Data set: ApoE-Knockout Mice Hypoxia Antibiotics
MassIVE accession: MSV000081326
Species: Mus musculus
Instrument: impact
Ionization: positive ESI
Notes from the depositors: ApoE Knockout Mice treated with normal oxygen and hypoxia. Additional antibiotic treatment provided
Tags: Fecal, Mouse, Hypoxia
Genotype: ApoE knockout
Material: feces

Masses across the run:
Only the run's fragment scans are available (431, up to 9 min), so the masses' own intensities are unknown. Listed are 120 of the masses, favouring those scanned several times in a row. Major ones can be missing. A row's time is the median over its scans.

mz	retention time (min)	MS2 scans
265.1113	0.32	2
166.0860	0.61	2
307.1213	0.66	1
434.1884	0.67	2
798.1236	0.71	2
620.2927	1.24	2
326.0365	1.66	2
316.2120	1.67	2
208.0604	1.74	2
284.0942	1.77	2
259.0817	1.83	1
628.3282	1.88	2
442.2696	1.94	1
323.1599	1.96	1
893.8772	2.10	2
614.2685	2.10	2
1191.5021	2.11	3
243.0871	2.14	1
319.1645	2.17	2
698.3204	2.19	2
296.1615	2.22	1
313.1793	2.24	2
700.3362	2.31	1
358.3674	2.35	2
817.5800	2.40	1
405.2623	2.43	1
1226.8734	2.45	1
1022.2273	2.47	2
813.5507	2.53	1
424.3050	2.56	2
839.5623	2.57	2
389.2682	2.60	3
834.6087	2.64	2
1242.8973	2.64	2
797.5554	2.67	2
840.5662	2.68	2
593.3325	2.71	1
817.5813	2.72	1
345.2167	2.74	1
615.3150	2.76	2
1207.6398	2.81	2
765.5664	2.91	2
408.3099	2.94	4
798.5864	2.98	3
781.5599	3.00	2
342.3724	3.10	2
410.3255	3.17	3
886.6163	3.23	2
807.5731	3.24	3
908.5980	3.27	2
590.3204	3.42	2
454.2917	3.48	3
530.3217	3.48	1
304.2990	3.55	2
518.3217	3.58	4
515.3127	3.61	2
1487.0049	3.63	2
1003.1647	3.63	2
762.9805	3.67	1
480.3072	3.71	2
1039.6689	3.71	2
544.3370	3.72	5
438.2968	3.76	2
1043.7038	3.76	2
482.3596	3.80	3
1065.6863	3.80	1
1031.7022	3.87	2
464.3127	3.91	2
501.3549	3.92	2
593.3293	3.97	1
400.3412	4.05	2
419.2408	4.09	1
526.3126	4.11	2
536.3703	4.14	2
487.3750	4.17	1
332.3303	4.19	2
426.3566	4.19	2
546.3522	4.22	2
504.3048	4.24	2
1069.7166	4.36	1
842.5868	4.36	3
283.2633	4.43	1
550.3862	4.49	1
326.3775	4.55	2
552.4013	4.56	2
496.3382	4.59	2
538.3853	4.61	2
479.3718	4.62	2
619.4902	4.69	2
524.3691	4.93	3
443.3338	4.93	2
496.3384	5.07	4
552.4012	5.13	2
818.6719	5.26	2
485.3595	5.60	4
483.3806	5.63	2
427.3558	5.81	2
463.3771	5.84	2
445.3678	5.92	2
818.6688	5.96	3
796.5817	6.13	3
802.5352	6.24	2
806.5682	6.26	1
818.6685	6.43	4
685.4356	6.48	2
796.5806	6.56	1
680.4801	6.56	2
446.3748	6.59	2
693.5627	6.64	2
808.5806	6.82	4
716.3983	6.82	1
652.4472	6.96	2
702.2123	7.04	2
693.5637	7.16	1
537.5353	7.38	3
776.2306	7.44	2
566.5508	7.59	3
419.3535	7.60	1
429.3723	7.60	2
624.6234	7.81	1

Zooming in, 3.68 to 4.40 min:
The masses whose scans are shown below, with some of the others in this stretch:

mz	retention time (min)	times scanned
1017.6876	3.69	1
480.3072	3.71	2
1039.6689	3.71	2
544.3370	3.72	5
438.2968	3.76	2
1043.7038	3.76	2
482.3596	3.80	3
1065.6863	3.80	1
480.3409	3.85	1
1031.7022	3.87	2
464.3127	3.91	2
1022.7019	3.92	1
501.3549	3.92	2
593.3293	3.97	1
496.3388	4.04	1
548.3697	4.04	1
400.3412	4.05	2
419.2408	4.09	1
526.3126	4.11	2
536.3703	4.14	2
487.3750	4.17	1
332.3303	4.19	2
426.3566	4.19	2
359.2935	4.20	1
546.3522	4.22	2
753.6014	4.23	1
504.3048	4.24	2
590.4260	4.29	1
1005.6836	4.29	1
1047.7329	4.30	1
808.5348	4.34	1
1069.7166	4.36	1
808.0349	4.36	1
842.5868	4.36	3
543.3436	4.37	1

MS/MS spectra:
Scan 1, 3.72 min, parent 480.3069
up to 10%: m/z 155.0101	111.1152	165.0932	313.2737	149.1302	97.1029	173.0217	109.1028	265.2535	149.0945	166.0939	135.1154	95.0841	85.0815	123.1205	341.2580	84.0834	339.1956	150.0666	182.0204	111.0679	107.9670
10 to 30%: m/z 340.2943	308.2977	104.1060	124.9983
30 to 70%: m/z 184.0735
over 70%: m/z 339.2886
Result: The ion is C23H47NO7P+. Estimated probability 0.98. Likely class: Glycerophospholipids. A better scan would help confirm this.
Peaks:
- 339.2886 = C21H39O3+
- 182.0204 = C4H9NO5P+
- 155.0101 = C3H8O5P+
- 149.0945 = C10H13O+
- 135.1154 = C10H15+
- 124.9983 = C2H6O4P+
- 104.1060 = C5H14NO+
- 95.0841 = C7H11+

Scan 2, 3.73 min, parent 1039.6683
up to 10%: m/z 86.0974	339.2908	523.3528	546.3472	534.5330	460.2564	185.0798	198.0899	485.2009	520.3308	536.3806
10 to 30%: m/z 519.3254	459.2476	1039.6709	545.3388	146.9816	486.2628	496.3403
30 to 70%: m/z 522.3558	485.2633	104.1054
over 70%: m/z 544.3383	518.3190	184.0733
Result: Best ion formula, uncertain: C52H101N2O14P2+. This ion alone may not settle the call. Estimated probability 0.78.
Peaks:
- 1039.6709 = C52H101N2O14P2+ (precursor)
- 496.3403 = C31H46NO4+
- 460.2564 = C19H44NO7P2+
- 198.0899 = C13H12NO+
- 185.0798 = C9H13O4+

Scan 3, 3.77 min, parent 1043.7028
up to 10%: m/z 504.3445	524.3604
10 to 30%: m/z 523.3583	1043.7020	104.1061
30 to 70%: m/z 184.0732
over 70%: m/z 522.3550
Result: The ion is C52H105N2O14P2+. Much of the strong signal is not assigned to this ion.

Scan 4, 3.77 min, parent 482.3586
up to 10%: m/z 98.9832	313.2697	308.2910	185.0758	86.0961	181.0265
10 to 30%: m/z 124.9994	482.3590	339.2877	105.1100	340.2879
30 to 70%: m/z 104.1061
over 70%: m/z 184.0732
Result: Likely the lipid LPC O-16:0 (C24H52NO6P, [M+H]+). Estimated probability 0.73.
Peaks:
- 339.2877 = C21H39O3+
- 124.9994 = C2H6O4P+
- 104.1061 = C5H14NO+
- 98.9832 = H4O4P+
- 86.0961 = C5H12N+

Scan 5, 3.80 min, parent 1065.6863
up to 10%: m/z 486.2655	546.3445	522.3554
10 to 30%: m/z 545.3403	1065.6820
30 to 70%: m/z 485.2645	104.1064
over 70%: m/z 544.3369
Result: The ion is C52H104N2NaO14P2+. Much of the strong signal is not assigned to this ion.

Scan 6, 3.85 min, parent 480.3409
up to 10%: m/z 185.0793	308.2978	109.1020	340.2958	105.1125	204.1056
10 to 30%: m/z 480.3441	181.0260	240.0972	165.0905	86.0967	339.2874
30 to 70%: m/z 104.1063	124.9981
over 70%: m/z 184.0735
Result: Low-mass fragments fit 165.0905 C10H13O2+, 104.1063 C5H14NO+. Commonly read as 104.1063 (choline), though other structures fit. No confident formula. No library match.

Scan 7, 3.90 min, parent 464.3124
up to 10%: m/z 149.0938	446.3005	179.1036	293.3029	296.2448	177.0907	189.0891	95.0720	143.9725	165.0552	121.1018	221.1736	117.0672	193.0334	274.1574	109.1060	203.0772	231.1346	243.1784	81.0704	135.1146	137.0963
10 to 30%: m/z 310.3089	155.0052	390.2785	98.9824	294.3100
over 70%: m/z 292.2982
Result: Likely the lipid LPE O-18:2 (C23H46NO6P, [M+H]+). Estimated probability 0.76.
Peaks:
- 446.3005 = C23H45NO5P+ (H2O lost)
- 310.3089 = C20H40NO+
- 292.2982 = C20H38N+
- 189.0891 = C12H13O2+
- 177.0907 = C11H13O2+
- 137.0963 = C9H13O+
- 81.0704 = C6H9+

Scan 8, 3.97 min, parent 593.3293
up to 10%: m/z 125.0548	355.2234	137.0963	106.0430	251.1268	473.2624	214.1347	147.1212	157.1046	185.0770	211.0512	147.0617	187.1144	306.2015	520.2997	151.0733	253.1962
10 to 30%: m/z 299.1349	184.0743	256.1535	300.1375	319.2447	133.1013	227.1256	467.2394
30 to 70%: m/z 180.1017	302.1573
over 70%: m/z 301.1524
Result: Ion C33H45N4O6+, likely [M+H]+ of C33H44N4O6; structure open. Estimated probability 0.86. Likely class: Tetrapyrroles and derivatives. A better scan would help confirm this.
Peaks:
- 473.2624 = C26H37N2O6+
- 467.2394 = C28H35O6+
- 306.2015 = C13H28N3O5+
- 301.1524 = C17H21N2O3+
- 299.1349 = C14H21NO6+•
- 256.1535 = C13H22NO4+
- 180.1017 = C10H14NO2+
- 137.0963 = C9H13O+
- 133.1013 = C10H13+
- 125.0548 = C2H9N2O4+
Chance of each structure for C33H44N4O6 [M+H]+:
- CCC1=C(C)C(Cc2[nH]c(Cc3[nH]c(CC4NC(=O)C(C)C4CC)c(C)c3CCC(=O)O)c(CCC(=O)O)c2C)=NC1=O (0.27)
- CCC1=C(C)C(Cc2[nH]c(Cc3[nH]c(CC4NC(=O)C(CC)=C4C)c(C)c3CCC(=O)O)c(CCC(=O)O)c2C)NC1=O (0.05)
- something else (0.68)

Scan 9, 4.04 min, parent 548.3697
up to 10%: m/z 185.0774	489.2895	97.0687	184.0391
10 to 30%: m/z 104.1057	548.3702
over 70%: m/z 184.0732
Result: Likely the lipid LPC 20:2 (C28H54NO7P, [M+H]+). Estimated probability 0.76.
Peaks:
- 548.3702 = C28H55NO7P+ (precursor)
- 184.0391 = C11H6NO2+
- 104.1057 = C5H14NO+

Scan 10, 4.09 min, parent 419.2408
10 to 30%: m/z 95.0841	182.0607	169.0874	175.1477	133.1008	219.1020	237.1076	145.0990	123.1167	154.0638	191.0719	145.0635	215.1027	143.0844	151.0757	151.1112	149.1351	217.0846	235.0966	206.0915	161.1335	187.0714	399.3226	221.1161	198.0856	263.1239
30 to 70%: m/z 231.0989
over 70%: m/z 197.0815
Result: Best ion formula, uncertain: C24H35O6+. A better scan would help confirm this.

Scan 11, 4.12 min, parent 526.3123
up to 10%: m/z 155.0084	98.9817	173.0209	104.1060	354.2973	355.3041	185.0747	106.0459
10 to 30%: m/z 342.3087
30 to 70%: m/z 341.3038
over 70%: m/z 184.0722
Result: A weak lead: LPS 18:0, C24H48NO9P, [M+H]+. Estimated probability 0.56.
Peaks:
- 354.2973 = C21H40NO3+
- 341.3038 = C21H41O3+
- 173.0209 = C3H10O6P+
- 104.1060 = C5H14NO+

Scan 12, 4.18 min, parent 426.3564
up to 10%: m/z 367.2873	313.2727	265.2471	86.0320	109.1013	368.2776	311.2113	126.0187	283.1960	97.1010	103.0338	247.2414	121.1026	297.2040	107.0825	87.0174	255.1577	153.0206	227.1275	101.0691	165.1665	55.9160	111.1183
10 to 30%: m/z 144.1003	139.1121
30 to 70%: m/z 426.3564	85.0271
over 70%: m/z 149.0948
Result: Best ion formula, uncertain: C25H48NO4+. Estimated probability 0.79. Likely class: Fatty Acyls.
Peaks:
- 426.3564 = C25H48NO4+ (precursor)
- 368.2776 = C21H38NO4+ (C4H10 lost)
- 313.2727 = C19H37O3+
- 297.2040 = C17H29O4+
- 255.1577 = C14H23O4+
- 247.2414 = C18H31+
- 227.1275 = C12H19O4+
- 149.0948 = C10H13O+
- 144.1003 = C7H14NO2+
- 126.0187 = C5H4NO3+
- 109.1013 = C8H13+
- 97.1010 = C7H13+
- 85.0271 = C4H5O2+

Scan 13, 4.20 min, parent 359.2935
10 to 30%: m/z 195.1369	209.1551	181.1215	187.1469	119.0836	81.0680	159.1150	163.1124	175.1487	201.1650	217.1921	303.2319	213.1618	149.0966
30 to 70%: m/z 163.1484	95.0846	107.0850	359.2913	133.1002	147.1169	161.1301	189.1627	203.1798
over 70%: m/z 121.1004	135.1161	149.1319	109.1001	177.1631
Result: [M+H-H2O]+ of C24H40O3; best candidate, uncertain: Lithocholic acid, CC(CCC(=O)O)C1CCC2C3CCC4CC(O)CCC4(C)C3CCC12C. Estimated probability 0.59.
Peaks:
- 359.2913 = C24H39O2+ (precursor)
- 213.1618 = C16H21+
- 195.1369 = C12H19O2+
- 189.1627 = C14H21+
- 187.1469 = C14H19+
- 181.1215 = C11H17O2+
- 177.1631 = C13H21+
- 159.1150 = C12H15+
- 149.1319 = C11H17+
- 147.1169 = C11H15+
- 135.1161 = C10H15+
- 133.1002 = C10H13+
- 121.1004 = C9H13+
- 109.1001 = C8H13+
- 107.0850 = C8H11+
- 95.0846 = C7H11+
Chance of each structure for C24H40O3 [M+H-H2O]+:
- Lithocholic acid, CC(CCC(=O)O)C1CCC2C3CCC4CC(O)CCC4(C)C3CCC12C (0.59)
- CC(CCC(=O)O)C1CCC2C3CCC4CCCC(O)C4(C)C3CCC12C (0.04)
- 7alpha-Hydroxy-5beta-cholan-24-oic Acid, CC(CCC(=O)O)C1CCC2C3C(O)CC4CCCCC4(C)C3CCC12C (0.03)
- something else (0.34)

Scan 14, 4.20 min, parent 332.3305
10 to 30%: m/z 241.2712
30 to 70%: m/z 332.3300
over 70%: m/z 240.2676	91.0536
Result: The ion is C23H42N+. Estimated probability 0.97. Likely class: Benzene and substituted derivatives. A better scan would help confirm this.
Peaks:
- 332.3300 = C23H42N+ (precursor)
- 240.2676 = C16H34N+ (C7H8 lost)
- 91.0536 = C7H7+

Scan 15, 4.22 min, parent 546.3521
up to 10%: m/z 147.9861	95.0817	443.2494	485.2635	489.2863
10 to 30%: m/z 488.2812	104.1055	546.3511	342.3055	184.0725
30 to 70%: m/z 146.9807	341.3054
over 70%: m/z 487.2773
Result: A weak lead: LPC 18:0, C26H54NO7P, [M+Na]+. Estimated probability 0.52.
Peaks:
- 546.3511 = C26H54NNaO7P+ (precursor)
- 487.2773 = C23H45NaO7P+ (C3H9N lost)
- 443.2494 = C21H41NaO6P+
- 341.3054 = C24H39N+•
- 146.9807 = C2H5NaO4P+
- 104.1055 = C5H14NO+

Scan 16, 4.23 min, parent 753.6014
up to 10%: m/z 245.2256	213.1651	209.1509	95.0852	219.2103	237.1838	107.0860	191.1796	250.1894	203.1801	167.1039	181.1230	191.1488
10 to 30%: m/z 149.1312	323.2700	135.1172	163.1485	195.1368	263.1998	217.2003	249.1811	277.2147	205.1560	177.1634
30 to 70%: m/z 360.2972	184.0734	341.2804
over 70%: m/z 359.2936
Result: Elutes with scan 13, and the two masses fit one molecule, C24H40O3, as [M+H-H2O]+ there and [2M+H]+ here. From this scan alone: Low-mass fragments fit 149.1312 C11H17+, 95.0852 C7H11+. No confident formula. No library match.

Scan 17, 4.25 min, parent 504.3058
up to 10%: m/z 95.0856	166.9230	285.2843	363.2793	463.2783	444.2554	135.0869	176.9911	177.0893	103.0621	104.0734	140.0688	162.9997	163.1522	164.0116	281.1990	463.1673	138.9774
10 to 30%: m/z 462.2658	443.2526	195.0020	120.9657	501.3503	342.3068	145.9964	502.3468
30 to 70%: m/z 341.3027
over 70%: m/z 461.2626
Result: Likely the lipid LPE 18:0 (C23H48NO7P, [M+Na]+). Estimated probability 0.76.
Peaks:
- 461.2626 = C21H43NaO7P+ (C2H5N lost)
- 443.2526 = C21H41NaO6P+ (C2H7NO lost)
- 341.3027 = C21H41O3+
- 195.0020 = C3H9NaO6P+
- 177.0893 = C11H13O2+
- 176.9911 = C3H7NaO5P+
- 145.9964 = C2H6NNaO3P+
- 138.9774 = C2H4O5P+
- 95.0856 = C7H11+

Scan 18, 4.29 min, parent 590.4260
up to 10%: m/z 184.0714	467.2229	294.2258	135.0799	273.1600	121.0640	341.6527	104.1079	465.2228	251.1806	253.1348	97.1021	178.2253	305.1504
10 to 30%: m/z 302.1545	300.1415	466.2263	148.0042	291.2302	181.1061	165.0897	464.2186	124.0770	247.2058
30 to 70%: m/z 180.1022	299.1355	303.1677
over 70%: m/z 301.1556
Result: The ion is C31H60NO9+. A better scan would help confirm this.

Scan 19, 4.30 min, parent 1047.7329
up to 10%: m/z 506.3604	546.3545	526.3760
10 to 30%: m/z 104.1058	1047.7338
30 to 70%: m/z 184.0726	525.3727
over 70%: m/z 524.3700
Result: Appears at about the same time as scan 15, and the two masses fit one molecule, C26H54NO7P, as [M+Na]+ there and [2M+H]+ here. That would make the ion C52H109N2O14P2+.

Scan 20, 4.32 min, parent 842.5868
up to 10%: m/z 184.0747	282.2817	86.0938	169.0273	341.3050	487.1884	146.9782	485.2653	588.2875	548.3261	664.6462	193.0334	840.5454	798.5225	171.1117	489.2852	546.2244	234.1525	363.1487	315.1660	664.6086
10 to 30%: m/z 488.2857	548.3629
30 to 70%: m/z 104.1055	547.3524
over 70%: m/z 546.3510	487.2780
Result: Best ion formula, uncertain: C46H85NO10P+. A better scan would help confirm this. Estimated probability 0.78.
Peaks:
- 798.5225 = C43H77NO10P+ (C3H8 lost)
- 546.3510 = C28H53NO7P+
- 488.2857 = C25H45O7P+•
- 487.2780 = C25H44O7P+
- 485.2653 = C25H42O7P+
- 193.0334 = C6H9O7+
- 104.1055 = C5H14NO+

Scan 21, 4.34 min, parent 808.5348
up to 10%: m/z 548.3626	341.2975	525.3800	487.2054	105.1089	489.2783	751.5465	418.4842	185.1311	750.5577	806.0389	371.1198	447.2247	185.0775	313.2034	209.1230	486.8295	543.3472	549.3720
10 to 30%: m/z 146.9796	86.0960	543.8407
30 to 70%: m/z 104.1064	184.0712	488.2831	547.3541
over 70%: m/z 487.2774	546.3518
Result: Low-mass fragments fit 104.1064 C5H14NO+, 86.0960 C5H12N+. Commonly read as 104.1064 (choline), though other structures fit. No confident formula. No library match.

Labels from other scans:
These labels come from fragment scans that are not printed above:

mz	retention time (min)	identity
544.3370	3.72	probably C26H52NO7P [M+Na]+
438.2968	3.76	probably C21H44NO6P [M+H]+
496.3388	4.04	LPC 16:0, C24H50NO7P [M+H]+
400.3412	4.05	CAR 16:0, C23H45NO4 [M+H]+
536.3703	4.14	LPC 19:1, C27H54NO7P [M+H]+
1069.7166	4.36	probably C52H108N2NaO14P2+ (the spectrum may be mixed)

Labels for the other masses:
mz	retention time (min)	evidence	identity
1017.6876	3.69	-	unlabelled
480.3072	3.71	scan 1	probably C23H47NO7P+
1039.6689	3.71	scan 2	tentatively C52H101N2O14P2+
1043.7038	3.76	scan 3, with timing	probably [2M+H]+ of the molecule that gives 544.3370 (C26H52NO7P)
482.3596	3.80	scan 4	likely LPC O-16:0, C24H52NO6P [M+H]+
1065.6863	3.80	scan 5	probably C52H104N2NaO14P2+ (the spectrum may be mixed)
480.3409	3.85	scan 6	unlabelled
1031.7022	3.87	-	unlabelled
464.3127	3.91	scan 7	likely LPE O-18:2, C23H46NO6P [M+H]+
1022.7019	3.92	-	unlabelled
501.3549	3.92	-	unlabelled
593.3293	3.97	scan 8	probably C33H44N4O6 [M+H]+
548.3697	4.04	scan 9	likely LPC 20:2, C28H54NO7P [M+H]+
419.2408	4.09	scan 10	tentatively C24H35O6+
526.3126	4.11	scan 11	tentatively LPS 18:0, C24H48NO9P [M+H]+
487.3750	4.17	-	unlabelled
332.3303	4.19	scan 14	probably C23H42N+
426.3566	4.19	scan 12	tentatively C25H48NO4+
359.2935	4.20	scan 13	tentatively Lithocholic acid, C24H40O3 [M+H-H2O]+
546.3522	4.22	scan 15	tentatively LPC 18:0, C26H54NO7P [M+Na]+
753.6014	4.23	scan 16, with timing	probably [2M+H]+ of the molecule that gives 359.2935 (tentatively Lithocholic acid)
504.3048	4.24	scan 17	likely LPE 18:0, C23H48NO7P [M+Na]+
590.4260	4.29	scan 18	probably C31H60NO9+
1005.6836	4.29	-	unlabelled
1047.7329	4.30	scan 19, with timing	probably [2M+H]+ of the molecule that gives 546.3522 (tentatively LPC 18:0)
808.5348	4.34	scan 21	unlabelled
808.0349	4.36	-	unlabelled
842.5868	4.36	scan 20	tentatively C46H85NO10P+
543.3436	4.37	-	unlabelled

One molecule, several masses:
- At 3.72 min, 2 masses probably come from one molecule, C26H52NO7P: 544.3370 [M+Na]+ and 1043.7038 [2M+H]+.
- At 4.20 min, 2 masses probably come from one molecule, tentatively Lithocholic acid (C24H40O3): 359.2935 [M+H-H2O]+ and 753.6014 [2M+H]+.
- At 4.22 min, 2 masses probably come from one molecule, tentatively LPC 18:0 (C26H54NO7P): 546.3522 [M+Na]+ and 1047.7329 [2M+H]+.